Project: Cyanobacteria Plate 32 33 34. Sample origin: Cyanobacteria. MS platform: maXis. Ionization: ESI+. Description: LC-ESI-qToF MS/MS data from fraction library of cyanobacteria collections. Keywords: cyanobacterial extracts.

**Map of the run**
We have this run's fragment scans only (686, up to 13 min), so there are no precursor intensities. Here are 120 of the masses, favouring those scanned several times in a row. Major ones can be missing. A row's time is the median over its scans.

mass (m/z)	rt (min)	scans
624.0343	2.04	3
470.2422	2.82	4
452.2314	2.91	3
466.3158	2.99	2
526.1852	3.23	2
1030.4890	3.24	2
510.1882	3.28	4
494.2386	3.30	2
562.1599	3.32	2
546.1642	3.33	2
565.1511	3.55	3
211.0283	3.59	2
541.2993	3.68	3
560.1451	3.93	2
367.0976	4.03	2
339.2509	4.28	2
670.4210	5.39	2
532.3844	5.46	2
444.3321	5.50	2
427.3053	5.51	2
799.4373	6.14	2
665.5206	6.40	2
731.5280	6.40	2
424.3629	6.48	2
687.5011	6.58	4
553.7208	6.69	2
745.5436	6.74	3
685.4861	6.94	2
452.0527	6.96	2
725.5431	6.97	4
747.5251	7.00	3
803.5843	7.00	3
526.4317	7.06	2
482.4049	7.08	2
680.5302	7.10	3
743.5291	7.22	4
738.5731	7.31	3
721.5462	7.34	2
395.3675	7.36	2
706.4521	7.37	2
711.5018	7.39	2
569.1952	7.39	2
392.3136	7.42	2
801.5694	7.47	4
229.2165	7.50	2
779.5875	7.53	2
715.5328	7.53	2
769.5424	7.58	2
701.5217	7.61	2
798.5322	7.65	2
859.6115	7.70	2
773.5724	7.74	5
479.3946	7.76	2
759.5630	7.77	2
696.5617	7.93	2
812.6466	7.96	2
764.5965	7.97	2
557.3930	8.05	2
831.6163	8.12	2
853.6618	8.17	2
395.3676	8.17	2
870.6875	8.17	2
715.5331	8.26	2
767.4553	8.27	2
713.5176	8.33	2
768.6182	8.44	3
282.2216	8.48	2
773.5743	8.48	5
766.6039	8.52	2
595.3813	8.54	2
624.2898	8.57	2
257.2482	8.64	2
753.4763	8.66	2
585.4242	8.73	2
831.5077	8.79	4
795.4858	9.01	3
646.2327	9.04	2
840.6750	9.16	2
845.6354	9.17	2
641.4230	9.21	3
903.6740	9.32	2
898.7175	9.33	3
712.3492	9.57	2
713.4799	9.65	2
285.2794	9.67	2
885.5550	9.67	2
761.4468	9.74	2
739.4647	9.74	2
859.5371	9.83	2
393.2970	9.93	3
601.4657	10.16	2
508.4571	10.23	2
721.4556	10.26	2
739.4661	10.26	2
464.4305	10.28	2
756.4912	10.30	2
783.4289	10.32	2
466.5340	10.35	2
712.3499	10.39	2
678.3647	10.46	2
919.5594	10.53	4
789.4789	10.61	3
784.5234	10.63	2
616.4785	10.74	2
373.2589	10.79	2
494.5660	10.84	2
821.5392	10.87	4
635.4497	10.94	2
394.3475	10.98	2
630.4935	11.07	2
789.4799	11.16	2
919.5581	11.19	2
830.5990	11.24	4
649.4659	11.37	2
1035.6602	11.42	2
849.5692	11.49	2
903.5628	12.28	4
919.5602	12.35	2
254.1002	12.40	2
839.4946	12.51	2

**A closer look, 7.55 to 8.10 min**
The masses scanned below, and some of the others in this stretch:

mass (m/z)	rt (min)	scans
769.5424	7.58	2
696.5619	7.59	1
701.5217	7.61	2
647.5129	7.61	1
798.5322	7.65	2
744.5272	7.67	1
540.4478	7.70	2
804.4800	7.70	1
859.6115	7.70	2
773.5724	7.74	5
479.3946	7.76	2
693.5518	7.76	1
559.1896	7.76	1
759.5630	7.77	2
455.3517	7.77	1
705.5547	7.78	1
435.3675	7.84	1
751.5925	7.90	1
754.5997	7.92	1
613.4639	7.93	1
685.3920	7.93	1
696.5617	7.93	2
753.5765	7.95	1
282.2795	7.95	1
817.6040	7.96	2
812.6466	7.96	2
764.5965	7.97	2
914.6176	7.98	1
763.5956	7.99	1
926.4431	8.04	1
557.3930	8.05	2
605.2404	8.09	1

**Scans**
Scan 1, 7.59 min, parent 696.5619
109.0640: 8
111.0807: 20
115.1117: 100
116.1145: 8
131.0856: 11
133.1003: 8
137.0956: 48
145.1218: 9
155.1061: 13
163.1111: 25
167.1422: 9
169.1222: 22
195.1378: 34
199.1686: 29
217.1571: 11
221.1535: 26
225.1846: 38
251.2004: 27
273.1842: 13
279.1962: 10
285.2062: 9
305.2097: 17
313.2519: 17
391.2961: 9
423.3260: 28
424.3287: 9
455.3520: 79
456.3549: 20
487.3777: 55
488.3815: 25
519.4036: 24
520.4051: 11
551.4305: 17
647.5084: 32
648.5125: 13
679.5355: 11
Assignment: Mass differences fit NH3 to 679.5355. By mass alone: 131.0856 C10H11+.

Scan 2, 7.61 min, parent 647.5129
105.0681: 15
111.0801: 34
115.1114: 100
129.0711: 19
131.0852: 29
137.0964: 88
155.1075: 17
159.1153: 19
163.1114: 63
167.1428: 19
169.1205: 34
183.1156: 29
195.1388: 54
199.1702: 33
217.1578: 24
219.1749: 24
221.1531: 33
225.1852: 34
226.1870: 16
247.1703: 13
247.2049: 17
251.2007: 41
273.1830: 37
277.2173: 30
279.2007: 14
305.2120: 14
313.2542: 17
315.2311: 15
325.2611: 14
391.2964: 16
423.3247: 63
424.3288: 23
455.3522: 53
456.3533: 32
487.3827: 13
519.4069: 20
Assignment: Best ion formula, uncertain: C35H72N2O6P+. (p = 0.51).
Peaks:
m/z 423.3247 C22H48O5P+
m/z 391.2964 C21H44O4P+
m/z 325.2611 C15H38N2O3P+
m/z 315.2311 C21H31O2+
m/z 313.2542 C22H33O+
m/z 277.2173 C18H29O2+
m/z 273.1830 C18H25O2+
m/z 251.2007 C16H27O2+
m/z 247.2049 C17H27O+
m/z 247.1703 C16H23O2+
m/z 225.1852 C14H25O2+
m/z 221.1531 C14H21O2+
m/z 219.1749 C15H23O+
m/z 217.1578 C15H21O+
m/z 199.1702 C12H23O2+
m/z 195.1388 C12H19O2+
m/z 167.1428 C11H19O+
m/z 163.1114 C11H15O+
m/z 155.1075 C9H15O2+
m/z 137.0964 C9H13O+
m/z 131.0852 C10H11+
m/z 115.1114 C7H15O+
m/z 111.0801 C7H11O+

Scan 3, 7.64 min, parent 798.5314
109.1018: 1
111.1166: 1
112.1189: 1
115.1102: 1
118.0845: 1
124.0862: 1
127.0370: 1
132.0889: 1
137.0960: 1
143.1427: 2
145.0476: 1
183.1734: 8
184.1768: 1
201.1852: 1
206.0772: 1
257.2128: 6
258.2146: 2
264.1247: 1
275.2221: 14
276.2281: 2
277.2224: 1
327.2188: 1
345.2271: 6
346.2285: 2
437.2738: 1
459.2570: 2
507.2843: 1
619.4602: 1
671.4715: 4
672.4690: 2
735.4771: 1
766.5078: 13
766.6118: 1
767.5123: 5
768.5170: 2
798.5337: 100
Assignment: Mass differences fit CH4O to 766.5078. By mass alone: 124.0862 C6H10N3+, 111.1166 C8H15+, 109.1018 C8H13+.

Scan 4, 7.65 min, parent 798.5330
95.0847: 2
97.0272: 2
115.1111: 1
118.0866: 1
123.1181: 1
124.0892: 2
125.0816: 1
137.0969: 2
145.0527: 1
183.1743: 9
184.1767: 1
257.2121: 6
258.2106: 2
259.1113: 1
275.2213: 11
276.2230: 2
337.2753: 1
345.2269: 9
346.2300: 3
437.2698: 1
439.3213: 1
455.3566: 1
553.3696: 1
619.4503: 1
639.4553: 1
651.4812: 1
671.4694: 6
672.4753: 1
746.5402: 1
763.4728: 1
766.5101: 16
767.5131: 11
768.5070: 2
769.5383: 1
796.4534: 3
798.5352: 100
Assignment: By mass alone: 137.0969 C9H13O+, 125.0816 C5H9N4+, 118.0866 C5H12NO2+.

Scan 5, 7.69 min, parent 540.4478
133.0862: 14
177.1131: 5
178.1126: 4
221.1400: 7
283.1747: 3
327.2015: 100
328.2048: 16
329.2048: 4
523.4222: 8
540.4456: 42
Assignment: Likely formula C28H58O8 ([M+NH4]+, ion C28H62NO8+). (p = 0.85).
Peaks:
m/z 540.4456 C28H62NO8+ precursor
m/z 523.4222 C28H59O8+
m/z 327.2015 C14H31O8+
Structure candidates for C28H58O8 [M+NH4]+, most likely first:
CCCCCCCCCCCCCCOCCOCCOCCOCCOCCOCCOCCO 0.10
CCCCCCCCCCCCC(C)OCCOCCOCCOCCOCCOCCOCCO (in silico) 0.04
other 0.86

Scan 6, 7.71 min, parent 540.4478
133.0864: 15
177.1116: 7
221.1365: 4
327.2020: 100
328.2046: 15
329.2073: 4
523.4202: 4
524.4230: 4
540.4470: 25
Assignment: Likely formula C28H58O8 ([M+NH4]+, ion C28H62NO8+). This scan alone may not settle the call. (p = 0.80).
Peaks:
m/z 540.4470 C28H62NO8+ precursor
m/z 523.4202 C28H59O8+
m/z 327.2020 C14H31O8+
Structure candidates for C28H58O8 [M+NH4]+, most likely first:
CCCCCCCCCCCCCCOCCOCCOCCOCCOCCOCCOCCO 0.19
CCCCCCCCCCCCC(C)OCCOCCOCCOCCOCCOCCOCCO (in silico) 0.04
other 0.77

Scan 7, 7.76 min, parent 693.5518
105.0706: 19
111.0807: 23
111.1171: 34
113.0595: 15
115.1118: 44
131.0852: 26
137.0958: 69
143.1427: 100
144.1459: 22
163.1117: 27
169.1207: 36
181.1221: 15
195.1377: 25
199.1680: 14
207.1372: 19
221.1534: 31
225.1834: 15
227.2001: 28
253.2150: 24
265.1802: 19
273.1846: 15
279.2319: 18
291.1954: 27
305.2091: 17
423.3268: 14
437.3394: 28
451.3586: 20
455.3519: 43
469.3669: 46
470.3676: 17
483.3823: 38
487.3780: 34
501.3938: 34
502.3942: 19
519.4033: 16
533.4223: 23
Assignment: By mass alone: 131.0852 C10H11+, 111.1171 C8H15+, 105.0706 C8H9+.

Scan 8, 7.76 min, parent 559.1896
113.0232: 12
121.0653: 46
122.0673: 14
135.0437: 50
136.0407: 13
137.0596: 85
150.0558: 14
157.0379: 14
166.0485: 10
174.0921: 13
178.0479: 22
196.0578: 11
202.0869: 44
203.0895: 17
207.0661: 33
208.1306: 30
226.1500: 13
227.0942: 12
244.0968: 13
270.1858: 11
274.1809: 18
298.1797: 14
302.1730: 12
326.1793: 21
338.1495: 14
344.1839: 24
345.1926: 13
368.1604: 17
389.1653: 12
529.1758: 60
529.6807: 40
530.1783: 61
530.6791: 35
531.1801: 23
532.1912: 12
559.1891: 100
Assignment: Mass differences fit CH2O to 529.1758. By mass alone: 121.0653 C8H9O+, 113.0232 C5H5O3+.

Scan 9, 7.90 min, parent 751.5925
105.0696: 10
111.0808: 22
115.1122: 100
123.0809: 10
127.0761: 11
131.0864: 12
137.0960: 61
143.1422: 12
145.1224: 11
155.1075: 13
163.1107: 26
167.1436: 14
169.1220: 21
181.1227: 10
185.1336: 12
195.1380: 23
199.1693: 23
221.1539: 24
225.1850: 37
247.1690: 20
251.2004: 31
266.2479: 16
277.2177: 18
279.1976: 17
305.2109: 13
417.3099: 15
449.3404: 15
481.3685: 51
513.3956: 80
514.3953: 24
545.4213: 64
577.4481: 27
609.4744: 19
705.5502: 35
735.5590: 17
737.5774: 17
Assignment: Mass differences fit C2H6O to 705.5502. By mass alone: 167.1436 C11H19O+, 155.1075 C9H15O2+, 131.0864 C10H11+, 127.0761 C7H11O2+, 123.0809 C8H11O+, 115.1122 C7H15O+, 111.0808 C7H11O+, 105.0696 C8H9+.

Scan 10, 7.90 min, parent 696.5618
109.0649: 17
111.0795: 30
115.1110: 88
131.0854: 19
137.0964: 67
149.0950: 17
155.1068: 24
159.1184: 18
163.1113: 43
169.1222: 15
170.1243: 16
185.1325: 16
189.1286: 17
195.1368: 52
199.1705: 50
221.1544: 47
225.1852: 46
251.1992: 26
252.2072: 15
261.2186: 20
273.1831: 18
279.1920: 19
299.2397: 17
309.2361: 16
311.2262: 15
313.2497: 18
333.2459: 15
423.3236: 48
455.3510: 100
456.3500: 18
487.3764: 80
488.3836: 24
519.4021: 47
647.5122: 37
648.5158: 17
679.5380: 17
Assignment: By mass alone: 137.0964 C9H13O+, 131.0854 C10H11+.

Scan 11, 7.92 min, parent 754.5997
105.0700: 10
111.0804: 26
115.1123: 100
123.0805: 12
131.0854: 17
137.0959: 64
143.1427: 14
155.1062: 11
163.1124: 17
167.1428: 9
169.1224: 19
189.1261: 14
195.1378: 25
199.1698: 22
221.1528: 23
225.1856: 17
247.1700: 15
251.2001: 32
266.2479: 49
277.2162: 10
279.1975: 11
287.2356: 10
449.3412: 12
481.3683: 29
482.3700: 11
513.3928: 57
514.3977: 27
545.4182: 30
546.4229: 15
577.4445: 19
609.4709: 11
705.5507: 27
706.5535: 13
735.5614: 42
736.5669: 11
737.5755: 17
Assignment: Ranked ion formulas (unconfirmed): C47H80NO6+ 0.74. Top candidate: [M+NH4]+ of C47H76O6. Under C47H80NO6+: fragments: 737.5755 C47H77O6+, 577.4445 C35H61O6+, 545.4182 C34H57O5+, 513.3928 C33H53O4+, 481.3683 C32H49O3+, 449.3412 C31H45O2+, 287.2356 C20H31O+, 277.2162 C18H29O2+, 266.2479 C17H32NO+, 251.2001 C16H27O2+, 247.1700 C16H23O2+, 225.1856 C14H25O2+, 221.1528 C14H21O2+, 199.1698 C12H23O2+, 195.1378 C12H19O2+, 189.1261 C13H17O+, 169.1224 C10H17O2+, 167.1428 C11H19O+, 163.1124 C11H15O+, 155.1062 C9H15O2+, 143.1427 C9H19O+, 137.0959 C9H13O+, 131.0854 C10H11+, 123.0805 C8H11O+, 115.1123 C7H15O+, 111.0804 C7H11O+, 105.0700 C8H9+. Mass differences fit NH3 to 737.5755.

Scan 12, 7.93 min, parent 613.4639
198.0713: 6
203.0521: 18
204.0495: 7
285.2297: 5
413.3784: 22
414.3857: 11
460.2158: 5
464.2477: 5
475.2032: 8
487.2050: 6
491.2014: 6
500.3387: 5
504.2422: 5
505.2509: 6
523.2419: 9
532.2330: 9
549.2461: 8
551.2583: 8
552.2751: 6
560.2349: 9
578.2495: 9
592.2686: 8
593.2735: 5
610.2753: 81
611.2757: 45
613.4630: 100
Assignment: The ion is C33H66NaO8+. Another ion of the same compound would help confirm this.

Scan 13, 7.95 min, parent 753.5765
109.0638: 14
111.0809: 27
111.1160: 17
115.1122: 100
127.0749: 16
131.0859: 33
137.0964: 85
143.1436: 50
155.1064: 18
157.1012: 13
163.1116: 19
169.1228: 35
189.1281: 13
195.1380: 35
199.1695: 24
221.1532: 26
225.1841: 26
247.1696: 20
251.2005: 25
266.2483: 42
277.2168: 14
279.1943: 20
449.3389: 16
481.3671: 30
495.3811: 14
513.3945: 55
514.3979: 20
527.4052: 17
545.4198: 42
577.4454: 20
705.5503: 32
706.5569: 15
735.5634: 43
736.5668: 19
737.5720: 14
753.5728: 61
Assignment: Ranked ion formulas (unconfirmed): C39H82N2O9P+ 0.24. Mass differences fit H2O to 735.5634. By mass alone: 169.1228 C10H17O2+, 157.1012 C12H13+, 143.1436 C9H19O+, 137.0964 C9H13O+, 131.0859 C10H11+, 115.1122 C7H15O+, 111.1160 C8H15+, 111.0809 C7H11O+.

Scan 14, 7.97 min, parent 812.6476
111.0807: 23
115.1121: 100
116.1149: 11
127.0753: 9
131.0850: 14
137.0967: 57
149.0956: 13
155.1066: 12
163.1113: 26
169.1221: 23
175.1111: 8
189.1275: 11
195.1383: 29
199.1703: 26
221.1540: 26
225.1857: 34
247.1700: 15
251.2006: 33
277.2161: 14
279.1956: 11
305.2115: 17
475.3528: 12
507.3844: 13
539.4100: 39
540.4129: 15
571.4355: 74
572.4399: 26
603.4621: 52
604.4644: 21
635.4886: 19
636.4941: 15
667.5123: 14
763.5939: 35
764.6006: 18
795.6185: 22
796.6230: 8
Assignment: Mass differences fit NH3 to 795.6185. By mass alone: 137.0967 C9H13O+, 131.0850 C10H11+, 115.1121 C7H15O+.

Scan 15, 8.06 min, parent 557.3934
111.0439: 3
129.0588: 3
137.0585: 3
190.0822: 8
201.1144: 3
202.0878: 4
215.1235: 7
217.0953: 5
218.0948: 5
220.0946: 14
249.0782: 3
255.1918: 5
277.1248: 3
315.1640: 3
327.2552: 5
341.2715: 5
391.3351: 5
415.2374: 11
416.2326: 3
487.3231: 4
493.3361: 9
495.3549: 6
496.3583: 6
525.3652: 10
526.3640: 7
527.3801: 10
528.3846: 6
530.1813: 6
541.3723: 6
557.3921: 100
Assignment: Likely formula C31H54N2O5 ([M+Na]+, ion C31H54N2NaO5+). This scan alone may not settle the call. (p = 0.79).
Peaks:
m/z 557.3921 C31H54N2NaO5+ precursor
m/z 541.3723 C31H52NNaO5+•
m/z 527.3801 C30H52N2NaO4+
m/z 525.3652 C30H50N2NaO4+
m/z 341.2715 C23H35NO+•
m/z 255.1918 C13H28NaO3+
m/z 220.0946 C10H15NNaO3+
m/z 217.0953 C10H14N2NaO2+
m/z 201.1144 C13H15NO+•
m/z 111.0439 C6H7O2+
Structure candidates for C31H54N2O5 [M+Na]+, most likely first:
CCCCCCCCCC(C)=CC(CC=CCCC(=O)N(C)C(COC)C(=O)N1CCCC1C(C)=O)OC 0.22
other 0.78

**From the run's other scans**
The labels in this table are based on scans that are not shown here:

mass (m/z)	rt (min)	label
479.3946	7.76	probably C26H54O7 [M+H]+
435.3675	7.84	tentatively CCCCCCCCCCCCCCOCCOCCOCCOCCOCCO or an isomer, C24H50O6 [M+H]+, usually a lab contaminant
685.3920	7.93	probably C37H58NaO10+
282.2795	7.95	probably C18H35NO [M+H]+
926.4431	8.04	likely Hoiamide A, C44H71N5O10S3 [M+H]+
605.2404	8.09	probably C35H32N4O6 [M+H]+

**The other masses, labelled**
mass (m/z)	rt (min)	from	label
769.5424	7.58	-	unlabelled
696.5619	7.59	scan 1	unlabelled
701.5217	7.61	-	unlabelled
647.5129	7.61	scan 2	tentatively C35H72N2O6P+
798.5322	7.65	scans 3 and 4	unlabelled
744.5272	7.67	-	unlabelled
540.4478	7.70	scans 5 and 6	probably C28H58O8 [M+NH4]+
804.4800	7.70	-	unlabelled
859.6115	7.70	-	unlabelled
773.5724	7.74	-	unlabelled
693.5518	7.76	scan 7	unlabelled
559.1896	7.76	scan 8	unlabelled
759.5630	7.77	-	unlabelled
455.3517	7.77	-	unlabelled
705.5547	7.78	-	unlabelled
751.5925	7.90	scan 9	unlabelled
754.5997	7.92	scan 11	unlabelled
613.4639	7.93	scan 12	probably C33H66NaO8+
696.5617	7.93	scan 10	unlabelled
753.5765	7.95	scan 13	unlabelled
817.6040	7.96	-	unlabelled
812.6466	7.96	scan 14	unlabelled
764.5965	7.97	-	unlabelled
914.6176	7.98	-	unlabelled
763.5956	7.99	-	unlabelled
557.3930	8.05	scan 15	probably C31H54N2O5 [M+Na]+